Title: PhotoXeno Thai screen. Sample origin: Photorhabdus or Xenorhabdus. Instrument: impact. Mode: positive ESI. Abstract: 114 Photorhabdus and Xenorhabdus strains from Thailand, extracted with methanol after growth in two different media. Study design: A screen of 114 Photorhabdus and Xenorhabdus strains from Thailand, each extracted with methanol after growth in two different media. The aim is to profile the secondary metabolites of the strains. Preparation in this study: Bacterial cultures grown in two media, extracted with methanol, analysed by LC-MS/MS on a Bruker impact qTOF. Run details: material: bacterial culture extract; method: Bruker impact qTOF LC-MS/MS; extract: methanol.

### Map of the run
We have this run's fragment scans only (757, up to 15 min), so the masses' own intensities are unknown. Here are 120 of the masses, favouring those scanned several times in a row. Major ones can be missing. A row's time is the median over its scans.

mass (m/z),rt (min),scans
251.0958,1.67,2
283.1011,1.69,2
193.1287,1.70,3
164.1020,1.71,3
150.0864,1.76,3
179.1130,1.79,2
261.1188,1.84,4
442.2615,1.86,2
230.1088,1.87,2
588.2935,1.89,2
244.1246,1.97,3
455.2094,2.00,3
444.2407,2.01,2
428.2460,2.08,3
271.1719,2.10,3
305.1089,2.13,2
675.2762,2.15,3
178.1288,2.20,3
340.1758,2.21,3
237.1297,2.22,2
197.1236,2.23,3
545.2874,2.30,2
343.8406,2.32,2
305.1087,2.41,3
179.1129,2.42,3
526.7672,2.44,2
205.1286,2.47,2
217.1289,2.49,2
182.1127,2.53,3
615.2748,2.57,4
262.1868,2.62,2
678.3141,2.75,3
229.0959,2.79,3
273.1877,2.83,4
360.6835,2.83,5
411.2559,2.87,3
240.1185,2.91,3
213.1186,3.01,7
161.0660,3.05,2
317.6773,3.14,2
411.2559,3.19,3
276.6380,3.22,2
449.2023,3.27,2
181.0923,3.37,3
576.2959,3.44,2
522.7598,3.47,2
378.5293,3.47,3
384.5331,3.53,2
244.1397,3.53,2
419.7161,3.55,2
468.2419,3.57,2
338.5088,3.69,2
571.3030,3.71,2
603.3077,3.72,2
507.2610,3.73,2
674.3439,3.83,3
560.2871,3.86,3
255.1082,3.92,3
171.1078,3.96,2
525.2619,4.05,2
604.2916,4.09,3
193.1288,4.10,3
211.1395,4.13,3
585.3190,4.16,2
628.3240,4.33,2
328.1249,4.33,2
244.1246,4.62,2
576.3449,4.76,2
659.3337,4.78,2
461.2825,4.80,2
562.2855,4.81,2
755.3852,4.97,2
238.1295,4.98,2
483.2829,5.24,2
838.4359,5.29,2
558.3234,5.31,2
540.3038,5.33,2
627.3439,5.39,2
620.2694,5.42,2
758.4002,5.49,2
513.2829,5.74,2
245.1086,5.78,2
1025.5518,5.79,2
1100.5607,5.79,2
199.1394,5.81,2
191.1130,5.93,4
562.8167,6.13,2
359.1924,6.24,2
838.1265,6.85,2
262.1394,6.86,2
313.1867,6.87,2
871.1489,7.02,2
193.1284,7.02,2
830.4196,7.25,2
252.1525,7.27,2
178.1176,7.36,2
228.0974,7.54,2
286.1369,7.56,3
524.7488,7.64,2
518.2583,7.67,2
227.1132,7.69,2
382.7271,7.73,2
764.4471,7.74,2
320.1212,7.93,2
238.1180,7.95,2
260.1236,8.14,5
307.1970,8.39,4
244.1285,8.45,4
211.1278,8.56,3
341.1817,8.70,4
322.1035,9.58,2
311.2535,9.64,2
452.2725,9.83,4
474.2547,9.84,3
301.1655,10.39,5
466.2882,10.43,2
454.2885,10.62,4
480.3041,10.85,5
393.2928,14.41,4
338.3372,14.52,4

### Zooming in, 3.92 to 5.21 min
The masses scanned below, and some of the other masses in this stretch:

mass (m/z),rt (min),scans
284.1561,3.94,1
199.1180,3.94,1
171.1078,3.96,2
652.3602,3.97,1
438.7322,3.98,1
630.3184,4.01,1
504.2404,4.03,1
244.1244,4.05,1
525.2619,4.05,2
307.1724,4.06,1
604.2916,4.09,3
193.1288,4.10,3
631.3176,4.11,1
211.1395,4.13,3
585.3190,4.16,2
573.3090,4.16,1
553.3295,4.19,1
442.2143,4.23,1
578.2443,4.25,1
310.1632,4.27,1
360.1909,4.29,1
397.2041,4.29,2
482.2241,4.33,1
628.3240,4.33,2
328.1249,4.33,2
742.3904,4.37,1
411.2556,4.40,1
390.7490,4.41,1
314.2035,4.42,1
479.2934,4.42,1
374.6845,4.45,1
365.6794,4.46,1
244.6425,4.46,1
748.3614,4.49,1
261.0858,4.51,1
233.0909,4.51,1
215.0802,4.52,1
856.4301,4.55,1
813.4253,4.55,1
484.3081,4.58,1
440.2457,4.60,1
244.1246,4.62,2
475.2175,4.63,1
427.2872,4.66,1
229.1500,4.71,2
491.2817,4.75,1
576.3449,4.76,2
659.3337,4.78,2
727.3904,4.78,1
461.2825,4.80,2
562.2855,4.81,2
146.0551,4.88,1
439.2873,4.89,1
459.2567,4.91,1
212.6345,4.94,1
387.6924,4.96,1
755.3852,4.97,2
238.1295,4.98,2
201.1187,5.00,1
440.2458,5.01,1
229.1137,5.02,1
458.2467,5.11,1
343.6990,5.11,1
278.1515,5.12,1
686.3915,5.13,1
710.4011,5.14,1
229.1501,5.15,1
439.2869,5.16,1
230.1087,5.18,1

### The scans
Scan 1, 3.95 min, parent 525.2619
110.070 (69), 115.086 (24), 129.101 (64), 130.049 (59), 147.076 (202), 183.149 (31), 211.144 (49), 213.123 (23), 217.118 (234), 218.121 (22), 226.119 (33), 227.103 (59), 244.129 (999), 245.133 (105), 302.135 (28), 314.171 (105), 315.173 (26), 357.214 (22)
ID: Ion formula probably C23H37N6O8+.
Peak formulas, by exact mass:
  110.070 C5H8N3+
  129.101 C6H13N2O+
  130.049 C5H8NO3+
  147.076 C5H11N2O3+
  211.144 C11H19N2O2+
  244.129 C10H18N3O4+

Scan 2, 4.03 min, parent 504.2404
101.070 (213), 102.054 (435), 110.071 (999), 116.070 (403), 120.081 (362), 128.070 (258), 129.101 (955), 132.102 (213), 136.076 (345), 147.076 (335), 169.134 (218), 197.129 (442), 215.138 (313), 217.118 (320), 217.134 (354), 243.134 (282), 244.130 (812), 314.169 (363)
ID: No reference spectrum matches. No formula scored well. Low-mass fragments fit 116.070 C5H10NO2+, 102.054 C4H8NO2+, 101.070 C4H9N2O+.

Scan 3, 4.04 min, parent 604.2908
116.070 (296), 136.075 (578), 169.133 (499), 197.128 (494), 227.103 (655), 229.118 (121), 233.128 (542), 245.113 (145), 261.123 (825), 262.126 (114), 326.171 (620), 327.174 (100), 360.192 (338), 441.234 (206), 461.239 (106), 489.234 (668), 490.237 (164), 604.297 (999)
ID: Likely beta-casochemotide-1, CC(C)C(NC(=O)C1CCCN1C(=O)C(N)Cc1ccc(O)cc1)C(=O)NC(CCC(=O)O)C(=O)N1CCCC1C(=O)O or a close isomer (C29H41N5O9, [M+H]+). Likely class: Polypeptides.
Peak formulas, by exact mass:
  116.070 C5H10NO2+
  136.075 C8H10NO+
  169.133 C9H17N2O+
  197.128 C10H17N2O2+
  227.103 C10H15N2O4+
  229.118 C10H17N2O4+
  233.128 C13H17N2O2+
  489.234 C24H33N4O7+
  604.297 precursor

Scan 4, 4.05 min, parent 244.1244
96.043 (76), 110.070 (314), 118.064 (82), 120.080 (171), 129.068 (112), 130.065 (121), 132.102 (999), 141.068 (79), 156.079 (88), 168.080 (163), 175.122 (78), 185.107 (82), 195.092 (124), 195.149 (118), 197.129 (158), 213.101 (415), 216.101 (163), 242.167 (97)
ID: Composition C5H18N5O6+; not identified further. Possibly formed in the source. Much of the strong signal is not assigned to this ion.

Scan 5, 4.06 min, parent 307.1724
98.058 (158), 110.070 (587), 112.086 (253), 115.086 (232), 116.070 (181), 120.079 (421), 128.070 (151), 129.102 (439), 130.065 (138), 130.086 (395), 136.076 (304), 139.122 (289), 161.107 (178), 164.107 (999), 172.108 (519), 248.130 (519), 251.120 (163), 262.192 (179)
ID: C15H23N4O3+; most likely C15H22N4O3 as [M+H]+. No structure assigned. Likely class: Carboxylic acids and derivatives. A better scan would help confirm this.
Structure candidates for C15H22N4O3 [M+H]+, most likely first:
  0.47 COC(=O)C(CCCN=C(N)N)NC(=O)Cc1ccccc1
  0.53 other
Peak formulas, by exact mass:
  98.058 C5H8NO+
  110.070 C5H8N3+
  112.086 C5H10N3+
  115.086 C5H11N2O+
  116.070 C5H10NO2+
  128.070 C6H10NO2+
  129.102 C6H13N2O+
  130.065 C9H8N+
  130.086 C6H12NO2+
  136.076 C8H10NO+
  139.122 C8H15N2+
  161.107 C10H13N2+
  164.107 C10H14NO+
  248.130 C14H18NO3+ (CH5N3 lost)

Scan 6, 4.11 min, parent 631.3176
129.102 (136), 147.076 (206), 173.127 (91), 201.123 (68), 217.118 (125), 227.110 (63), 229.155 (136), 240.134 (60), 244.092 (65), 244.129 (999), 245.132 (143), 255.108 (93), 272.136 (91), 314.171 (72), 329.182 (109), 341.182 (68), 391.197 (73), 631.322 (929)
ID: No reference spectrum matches. Formula candidates: C33H47N2O10+, score 0.15; C28H47N4O12+, score 0.10.

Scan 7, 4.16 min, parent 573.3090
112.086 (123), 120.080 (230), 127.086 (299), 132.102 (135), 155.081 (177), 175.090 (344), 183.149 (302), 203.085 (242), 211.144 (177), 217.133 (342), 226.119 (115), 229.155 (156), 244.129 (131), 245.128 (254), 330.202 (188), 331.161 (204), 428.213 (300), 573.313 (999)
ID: C27H41N8O6+; most likely C27H40N8O6 as [M+H]+. No structure assigned. Likely class: Polypeptides. A better scan would help confirm this.
Peak formulas, by exact mass:
  112.086 C5H10N3+
  127.086 C6H11N2O+
  132.102 C6H14NO2+
  155.081 C7H11N2O2+
  183.149 C10H19N2O+
  203.085 C16H11+
  211.144 C11H19N2O2+
  217.133 C13H17N2O+
  573.313 precursor

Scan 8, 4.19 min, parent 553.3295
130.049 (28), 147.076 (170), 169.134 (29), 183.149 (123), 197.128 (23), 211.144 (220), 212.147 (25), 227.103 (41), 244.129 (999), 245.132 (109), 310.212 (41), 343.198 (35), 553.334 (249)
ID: Tentatively CC(C)CC(N)C(=O)N1CCCC1C(=O)NC(C(=O)N1CCCC1C(=O)NC(CCC(N)=O)C(=O)O)C(C)C or a related isomer (C26H44N6O7, [M+H]+).
Peak formulas, by exact mass:
  147.076 C5H11N2O3+
  183.149 C10H19N2O+
  211.144 C11H19N2O2+
  553.334 precursor

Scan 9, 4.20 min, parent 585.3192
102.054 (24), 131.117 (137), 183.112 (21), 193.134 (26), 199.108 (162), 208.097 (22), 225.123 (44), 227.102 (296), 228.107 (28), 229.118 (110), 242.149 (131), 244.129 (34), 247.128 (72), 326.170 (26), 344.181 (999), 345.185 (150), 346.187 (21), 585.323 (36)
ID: C26H45N6O9+; most likely C26H44N6O9 as [M+H]+. No structure assigned. Likely class: Carboxylic acids and derivatives.
Structure candidates for C26H44N6O9 [M+H]+, most likely first:
  0.11 CC(C)CC(N)C(=O)NC(CCC(N)=O)C(=O)N1CCCC1C(=O)NC(CCC(=O)O)C(=O)NC(C(=O)O)C(C)C (in silico)
  0.07 CCC(C)C(N)C(=O)NC(CCC(N)=O)C(=O)N1CCCC1C(=O)NC(CCC(=O)O)C(=O)NC(C(=O)O)C(C)C (in silico)
  0.82 other
Peak formulas, by exact mass:
  131.117 C6H15N2O+
  199.108 C9H15N2O3+
  225.123 C11H17N2O3+
  242.149 C11H20N3O3+
  585.323 precursor

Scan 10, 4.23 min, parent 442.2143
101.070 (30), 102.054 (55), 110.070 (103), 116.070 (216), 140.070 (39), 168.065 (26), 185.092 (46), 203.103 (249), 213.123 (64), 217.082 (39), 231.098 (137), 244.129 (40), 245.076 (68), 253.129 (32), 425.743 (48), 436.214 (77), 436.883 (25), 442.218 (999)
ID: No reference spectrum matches. Formula candidates: C24H32N3O3S+, score 0.13. Low-mass fragments fit 116.070 C5H10NO2+, 102.054 C4H8NO2+, 101.070 C4H9N2O+.

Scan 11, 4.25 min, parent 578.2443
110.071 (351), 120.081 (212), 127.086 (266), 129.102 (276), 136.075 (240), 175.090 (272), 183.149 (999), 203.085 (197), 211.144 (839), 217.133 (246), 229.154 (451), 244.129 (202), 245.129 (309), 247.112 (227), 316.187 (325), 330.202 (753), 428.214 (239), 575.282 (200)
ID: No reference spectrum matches. No formula scored well.

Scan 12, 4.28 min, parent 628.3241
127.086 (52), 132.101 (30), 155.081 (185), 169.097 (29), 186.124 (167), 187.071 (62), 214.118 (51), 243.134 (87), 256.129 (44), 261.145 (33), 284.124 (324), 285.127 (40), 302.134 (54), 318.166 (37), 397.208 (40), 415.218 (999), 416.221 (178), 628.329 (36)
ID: C27H46N7O10+; most likely C27H45N7O10 as [M+H]+. No structure assigned.
Structure candidates for C27H45N7O10 [M+H]+, most likely first:
  0.08 CCC(C)C(NC(=O)C(CCC(=O)O)NC(=O)CNC(=O)C1CCCN1C(=O)C(NC(=O)C(N)CC(N)=O)C(C)C)C(=O)O (in silico)
  0.03 CC(C)CC(NC(=O)C(CCC(=O)O)NC(=O)CNC(=O)C1CCCN1C(=O)C(NC(=O)C(N)CC(N)=O)C(C)C)C(=O)O (in silico)
  0.89 other
Peak formulas, by exact mass:
  127.086 C6H11N2O+
  155.081 C7H11N2O2+
  186.124 C8H16N3O2+
  214.118 C9H16N3O3+
  628.329 precursor

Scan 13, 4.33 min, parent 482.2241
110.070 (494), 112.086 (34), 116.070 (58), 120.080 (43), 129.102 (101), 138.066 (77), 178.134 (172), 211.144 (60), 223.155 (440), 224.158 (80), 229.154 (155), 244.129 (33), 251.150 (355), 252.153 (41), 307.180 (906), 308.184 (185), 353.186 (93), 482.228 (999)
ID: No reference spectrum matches. No formula scored well. Losses from the precursor: C5H7NO3 to 353.186. Low-mass fragments fit 116.070 C5H10NO2+.

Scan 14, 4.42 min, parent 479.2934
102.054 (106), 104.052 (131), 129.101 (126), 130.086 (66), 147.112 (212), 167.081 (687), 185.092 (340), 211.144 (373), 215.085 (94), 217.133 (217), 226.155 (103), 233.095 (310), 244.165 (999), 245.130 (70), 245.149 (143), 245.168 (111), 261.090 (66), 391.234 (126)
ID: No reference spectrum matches. Formula candidates: C22H43N2O9+, score 0.15. Low-mass fragments fit 102.054 C4H8NO2+.

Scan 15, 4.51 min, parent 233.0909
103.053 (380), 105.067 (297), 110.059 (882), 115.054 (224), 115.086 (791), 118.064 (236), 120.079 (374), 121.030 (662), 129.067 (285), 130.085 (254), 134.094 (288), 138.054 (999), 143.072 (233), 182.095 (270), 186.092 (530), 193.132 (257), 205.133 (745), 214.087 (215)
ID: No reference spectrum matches. Formula candidates: C12H13N2O3+, score 0.55. The first would be C12H12N2O3 as [M+H]+. Under C12H13N2O3+: fragment formulas: 138.054 C7H8NO2+, 134.094 C9H12N+, 129.067 C10H9+, 118.064 C8H8N+, 115.054 C9H7+, 110.059 C6H8NO+, 105.067 C8H9+, 103.053 C8H7+.

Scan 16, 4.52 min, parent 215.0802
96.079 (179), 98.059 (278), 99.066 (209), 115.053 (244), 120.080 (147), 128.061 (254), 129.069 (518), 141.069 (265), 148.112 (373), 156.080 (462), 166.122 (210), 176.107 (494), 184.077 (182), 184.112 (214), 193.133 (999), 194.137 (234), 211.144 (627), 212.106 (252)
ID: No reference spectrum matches. No formula scored well.

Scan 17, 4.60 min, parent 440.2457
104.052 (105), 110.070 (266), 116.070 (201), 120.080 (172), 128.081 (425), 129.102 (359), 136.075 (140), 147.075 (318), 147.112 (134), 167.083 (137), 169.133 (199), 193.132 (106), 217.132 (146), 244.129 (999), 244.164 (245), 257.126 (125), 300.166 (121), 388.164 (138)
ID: C20H34N5O6+; most likely C20H33N5O6 as [M+H]+. No structure assigned. Likely class: Polypeptides.
Structure candidates for C20H33N5O6 [M+H]+, most likely first:
  0.21 CC(C)C(NC(=O)C1CCCN1)C(=O)N1CCCC1C(=O)NC(CCC(N)=O)C(=O)O (in silico)
  0.79 other
Peak formulas, by exact mass:
  110.070 C5H8N3+
  116.070 C5H10NO2+
  128.081 C5H10N3O+
  129.102 C6H13N2O+
  136.075 C8H10NO+
  147.075 C5H11N2O3+
  147.112 C6H15N2O2+
  167.083 C13H11+
  169.133 C9H17N2O+
  193.132 C11H17N2O+
  217.132 C13H17N2O+
  244.164 C11H22N3O3+
  257.126 C10H17N4O4+

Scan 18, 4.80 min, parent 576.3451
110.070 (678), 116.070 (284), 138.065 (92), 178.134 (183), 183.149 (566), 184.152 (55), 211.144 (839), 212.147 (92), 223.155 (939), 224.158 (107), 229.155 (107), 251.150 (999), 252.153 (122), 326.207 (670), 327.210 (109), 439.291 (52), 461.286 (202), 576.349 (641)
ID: C28H46N7O6+; most likely C28H45N7O6 as [M+H]+. No structure assigned. Likely class: Polypeptides.
Structure candidates for C28H45N7O6 [M+H]+, most likely first:
  0.13 CC(C)CC(NC(=O)C1CCCN1C(=O)C(CC(C)C)NC(=O)C(N)Cc1cnc[nH]1)C(=O)N1CCCC1C(=O)O
  0.04 CCC(C)C(NC(=O)C1CCCN1C(=O)C(NC(=O)C(N)Cc1cnc[nH]1)C(C)CC)C(=O)N1CCCC1C(=O)O (in silico)
  0.03 CCC(C)C(NC(=O)C(N)Cc1cnc[nH]1)C(=O)N1CCCC1C(=O)NC(CC(C)C)C(=O)N1CCCC1C(=O)O (in silico)
  0.80 other
Peak formulas, by exact mass:
  110.070 C5H8N3+
  116.070 C5H10NO2+
  138.065 C6H8N3O+
  178.134 C10H16N3+
  183.149 C10H19N2O+
  211.144 C11H19N2O2+
  576.349 precursor

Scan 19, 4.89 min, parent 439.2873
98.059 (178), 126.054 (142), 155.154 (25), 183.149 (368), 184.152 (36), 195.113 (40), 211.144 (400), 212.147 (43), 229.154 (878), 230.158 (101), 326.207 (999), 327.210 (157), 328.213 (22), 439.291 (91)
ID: C22H39N4O5+; most likely C22H38N4O5 as [M+H]+. No structure assigned. Likely class: Polypeptides.
Structure candidates for C22H38N4O5 [M+H]+, most likely first:
  0.09 CC(C)CC(N)C(=O)N1CCCC1C(=O)N1CCCC1C(=O)NC(CC(C)C)C(=O)O
  0.07 CCC(C)C(N)C(=O)N1CCCC1C(=O)N1CCCC1C(=O)NC(CC(C)C)C(=O)O (in silico)
  0.04 CCC(C)C(NC(=O)C1CCCN1C(=O)C1CCCN1C(=O)C(N)CC(C)C)C(=O)O (in silico)
  0.04 CCC(C)C(N)C(=O)N1CCCC1C(=O)N1CCCC1C(=O)NC(C(=O)O)C(C)CC (in silico)
  0.76 other
Peak formulas, by exact mass:
  98.059 C5H8NO+
  126.054 C6H8NO2+
  183.149 C10H19N2O+
  195.113 C10H15N2O2+
  211.144 C11H19N2O2+
  229.154 C11H21N2O3+
  439.291 precursor

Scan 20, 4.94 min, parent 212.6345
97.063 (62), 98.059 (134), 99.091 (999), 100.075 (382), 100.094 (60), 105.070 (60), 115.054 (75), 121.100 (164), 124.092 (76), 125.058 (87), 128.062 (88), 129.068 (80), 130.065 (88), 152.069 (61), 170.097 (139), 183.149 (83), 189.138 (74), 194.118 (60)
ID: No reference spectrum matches. No formula scored well.

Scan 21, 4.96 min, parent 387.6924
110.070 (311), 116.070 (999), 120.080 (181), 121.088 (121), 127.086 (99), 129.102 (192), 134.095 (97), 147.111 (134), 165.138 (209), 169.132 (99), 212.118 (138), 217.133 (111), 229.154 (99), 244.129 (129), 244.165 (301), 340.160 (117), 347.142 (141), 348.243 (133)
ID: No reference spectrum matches. No formula scored well. Low-mass fragments fit 116.070 C5H10NO2+.

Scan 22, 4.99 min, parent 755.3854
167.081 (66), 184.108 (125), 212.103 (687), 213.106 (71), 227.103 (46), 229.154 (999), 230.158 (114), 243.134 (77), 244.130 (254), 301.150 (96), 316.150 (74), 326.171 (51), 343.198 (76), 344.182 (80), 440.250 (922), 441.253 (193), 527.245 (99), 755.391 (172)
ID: C33H55N8O12+; most likely C33H54N8O12 as [M+H]+. No structure assigned.
Peak formulas, by exact mass:
  167.081 C8H11N2O2+
  212.103 C9H14N3O3+
  229.154 C11H21N2O3+
  755.391 precursor

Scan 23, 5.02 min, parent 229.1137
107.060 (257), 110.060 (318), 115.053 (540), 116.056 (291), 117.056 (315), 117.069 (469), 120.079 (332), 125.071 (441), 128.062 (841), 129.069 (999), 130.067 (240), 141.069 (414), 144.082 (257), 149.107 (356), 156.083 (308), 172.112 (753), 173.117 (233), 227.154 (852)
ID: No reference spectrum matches. No formula scored well.

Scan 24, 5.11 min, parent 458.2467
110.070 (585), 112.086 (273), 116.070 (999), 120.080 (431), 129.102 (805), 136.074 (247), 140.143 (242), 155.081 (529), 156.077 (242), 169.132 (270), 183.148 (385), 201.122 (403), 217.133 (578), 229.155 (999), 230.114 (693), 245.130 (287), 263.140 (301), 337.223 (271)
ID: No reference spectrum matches. Formula candidates: C21H36N3O8+, score 0.09. Low-mass fragments fit 140.143 C9H18N+, 116.070 C5H10NO2+.

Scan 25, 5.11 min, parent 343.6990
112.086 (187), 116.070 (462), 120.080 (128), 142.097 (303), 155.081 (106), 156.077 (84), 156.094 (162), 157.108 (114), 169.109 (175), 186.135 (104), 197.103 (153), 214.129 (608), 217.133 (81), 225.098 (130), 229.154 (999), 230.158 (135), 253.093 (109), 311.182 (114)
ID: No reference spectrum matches. No formula scored well. Low-mass fragments fit 116.070 C5H10NO2+.

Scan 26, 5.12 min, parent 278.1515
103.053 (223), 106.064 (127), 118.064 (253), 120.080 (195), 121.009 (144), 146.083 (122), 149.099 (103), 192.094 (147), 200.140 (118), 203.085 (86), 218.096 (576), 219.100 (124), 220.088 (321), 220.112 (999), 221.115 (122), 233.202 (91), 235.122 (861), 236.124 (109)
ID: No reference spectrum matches. Formula candidates: C11H24N3O3S+, score 0.12.

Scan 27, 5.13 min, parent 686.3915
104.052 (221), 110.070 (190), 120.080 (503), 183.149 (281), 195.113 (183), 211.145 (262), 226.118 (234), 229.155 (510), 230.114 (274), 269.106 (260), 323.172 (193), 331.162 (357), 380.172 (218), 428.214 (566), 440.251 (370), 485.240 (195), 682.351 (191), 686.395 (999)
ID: C33H52N9O7+; most likely C33H51N9O7 as [M+H]+. No structure assigned. A better scan would help confirm this.
Structure candidates for C33H51N9O7 [M+H]+, most likely first:
  0.45 CCC(C)C(NC(=O)C1CCCN1C(=O)C(Cc1ccccc1)NC(=O)C1CCCN1C(=O)CNC(=O)C(N)CCCNC(=N)N)C(=O)O
  0.55 other
Peak formulas, by exact mass:
  110.070 C5H8N3+
  183.149 C10H19N2O+
  195.113 C10H15N2O2+
  226.118 C10H16N3O3+
  686.395 precursor

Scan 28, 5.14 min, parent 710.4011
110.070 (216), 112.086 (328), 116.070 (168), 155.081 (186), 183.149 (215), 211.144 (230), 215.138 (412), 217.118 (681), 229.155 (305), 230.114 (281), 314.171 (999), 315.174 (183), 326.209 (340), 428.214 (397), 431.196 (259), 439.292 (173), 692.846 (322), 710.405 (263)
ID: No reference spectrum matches. No formula scored well. Low-mass fragments fit 116.070 C5H10NO2+.

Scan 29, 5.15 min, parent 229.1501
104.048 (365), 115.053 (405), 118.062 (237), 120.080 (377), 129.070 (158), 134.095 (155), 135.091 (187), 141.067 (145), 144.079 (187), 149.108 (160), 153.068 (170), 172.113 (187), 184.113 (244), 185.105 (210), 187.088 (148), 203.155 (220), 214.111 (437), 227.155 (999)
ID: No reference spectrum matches. No formula scored well.

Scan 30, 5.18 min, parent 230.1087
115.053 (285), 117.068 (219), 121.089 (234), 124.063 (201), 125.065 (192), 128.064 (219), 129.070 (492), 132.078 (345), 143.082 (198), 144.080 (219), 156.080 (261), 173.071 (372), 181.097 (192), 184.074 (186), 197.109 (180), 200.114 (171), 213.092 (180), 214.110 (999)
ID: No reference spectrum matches. No formula scored well.

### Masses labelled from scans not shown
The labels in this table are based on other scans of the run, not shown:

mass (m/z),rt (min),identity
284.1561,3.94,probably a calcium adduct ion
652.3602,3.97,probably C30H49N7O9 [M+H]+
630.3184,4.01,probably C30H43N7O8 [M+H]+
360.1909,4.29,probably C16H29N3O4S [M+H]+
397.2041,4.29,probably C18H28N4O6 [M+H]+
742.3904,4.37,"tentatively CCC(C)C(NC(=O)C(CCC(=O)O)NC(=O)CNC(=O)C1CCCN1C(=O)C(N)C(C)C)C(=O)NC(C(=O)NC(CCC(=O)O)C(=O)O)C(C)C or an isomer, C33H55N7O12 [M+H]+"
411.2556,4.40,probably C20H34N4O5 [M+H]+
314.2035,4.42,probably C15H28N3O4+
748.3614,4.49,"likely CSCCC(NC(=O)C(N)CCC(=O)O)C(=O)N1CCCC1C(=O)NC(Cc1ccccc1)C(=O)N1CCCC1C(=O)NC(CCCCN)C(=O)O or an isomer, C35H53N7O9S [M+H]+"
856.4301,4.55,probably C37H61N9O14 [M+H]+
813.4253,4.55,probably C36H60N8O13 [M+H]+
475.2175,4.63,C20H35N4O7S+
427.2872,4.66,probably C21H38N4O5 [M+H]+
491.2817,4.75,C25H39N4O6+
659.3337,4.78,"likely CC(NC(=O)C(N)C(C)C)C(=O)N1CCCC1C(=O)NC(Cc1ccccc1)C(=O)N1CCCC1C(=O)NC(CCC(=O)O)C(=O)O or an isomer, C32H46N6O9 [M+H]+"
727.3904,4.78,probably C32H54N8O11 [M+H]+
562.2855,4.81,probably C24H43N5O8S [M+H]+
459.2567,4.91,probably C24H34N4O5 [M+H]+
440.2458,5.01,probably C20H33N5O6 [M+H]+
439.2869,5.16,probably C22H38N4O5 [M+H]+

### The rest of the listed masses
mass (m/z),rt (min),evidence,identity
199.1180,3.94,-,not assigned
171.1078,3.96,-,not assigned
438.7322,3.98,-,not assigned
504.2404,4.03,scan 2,not assigned
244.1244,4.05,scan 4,probably C5H18N5O6+ (the spectrum may be mixed)
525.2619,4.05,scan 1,tentatively C23H37N6O8+
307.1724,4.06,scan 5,probably C15H22N4O3 [M+H]+
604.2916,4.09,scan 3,"likely beta-casochemotide-1 or an isomer, C29H41N5O9 [M+H]+"
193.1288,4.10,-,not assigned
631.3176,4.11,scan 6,not assigned
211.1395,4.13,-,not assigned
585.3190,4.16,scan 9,probably C26H44N6O9 [M+H]+
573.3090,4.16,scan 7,probably C27H40N8O6 [M+H]+
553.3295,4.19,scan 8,"tentatively CC(C)CC(N)C(=O)N1CCCC1C(=O)NC(C(=O)N1CCCC1C(=O)NC(CCC(N)=O)C(=O)O)C(C)C or an isomer, C26H44N6O7 [M+H]+"
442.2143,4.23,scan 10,not assigned
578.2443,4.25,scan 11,not assigned
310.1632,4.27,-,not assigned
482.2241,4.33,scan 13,not assigned
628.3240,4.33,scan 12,probably C27H45N7O10 [M+H]+
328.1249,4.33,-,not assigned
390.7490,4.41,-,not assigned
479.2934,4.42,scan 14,not assigned
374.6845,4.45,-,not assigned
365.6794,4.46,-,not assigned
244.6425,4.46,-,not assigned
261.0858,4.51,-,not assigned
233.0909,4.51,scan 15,not assigned
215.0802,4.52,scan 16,not assigned
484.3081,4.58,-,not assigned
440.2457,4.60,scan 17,probably C20H33N5O6 [M+H]+
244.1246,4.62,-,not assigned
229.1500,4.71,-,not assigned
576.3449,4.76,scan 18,probably C28H45N7O6 [M+H]+
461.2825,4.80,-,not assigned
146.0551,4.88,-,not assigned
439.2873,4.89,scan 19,probably C22H38N4O5 [M+H]+
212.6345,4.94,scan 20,not assigned
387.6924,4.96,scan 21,not assigned
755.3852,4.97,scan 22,probably C33H54N8O12 [M+H]+
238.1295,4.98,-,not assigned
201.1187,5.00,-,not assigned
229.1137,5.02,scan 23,not assigned
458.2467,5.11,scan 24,not assigned
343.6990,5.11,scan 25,not assigned
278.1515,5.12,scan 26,not assigned
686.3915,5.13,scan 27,probably C33H51N9O7 [M+H]+
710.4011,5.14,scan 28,not assigned
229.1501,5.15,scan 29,not assigned
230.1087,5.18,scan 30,not assigned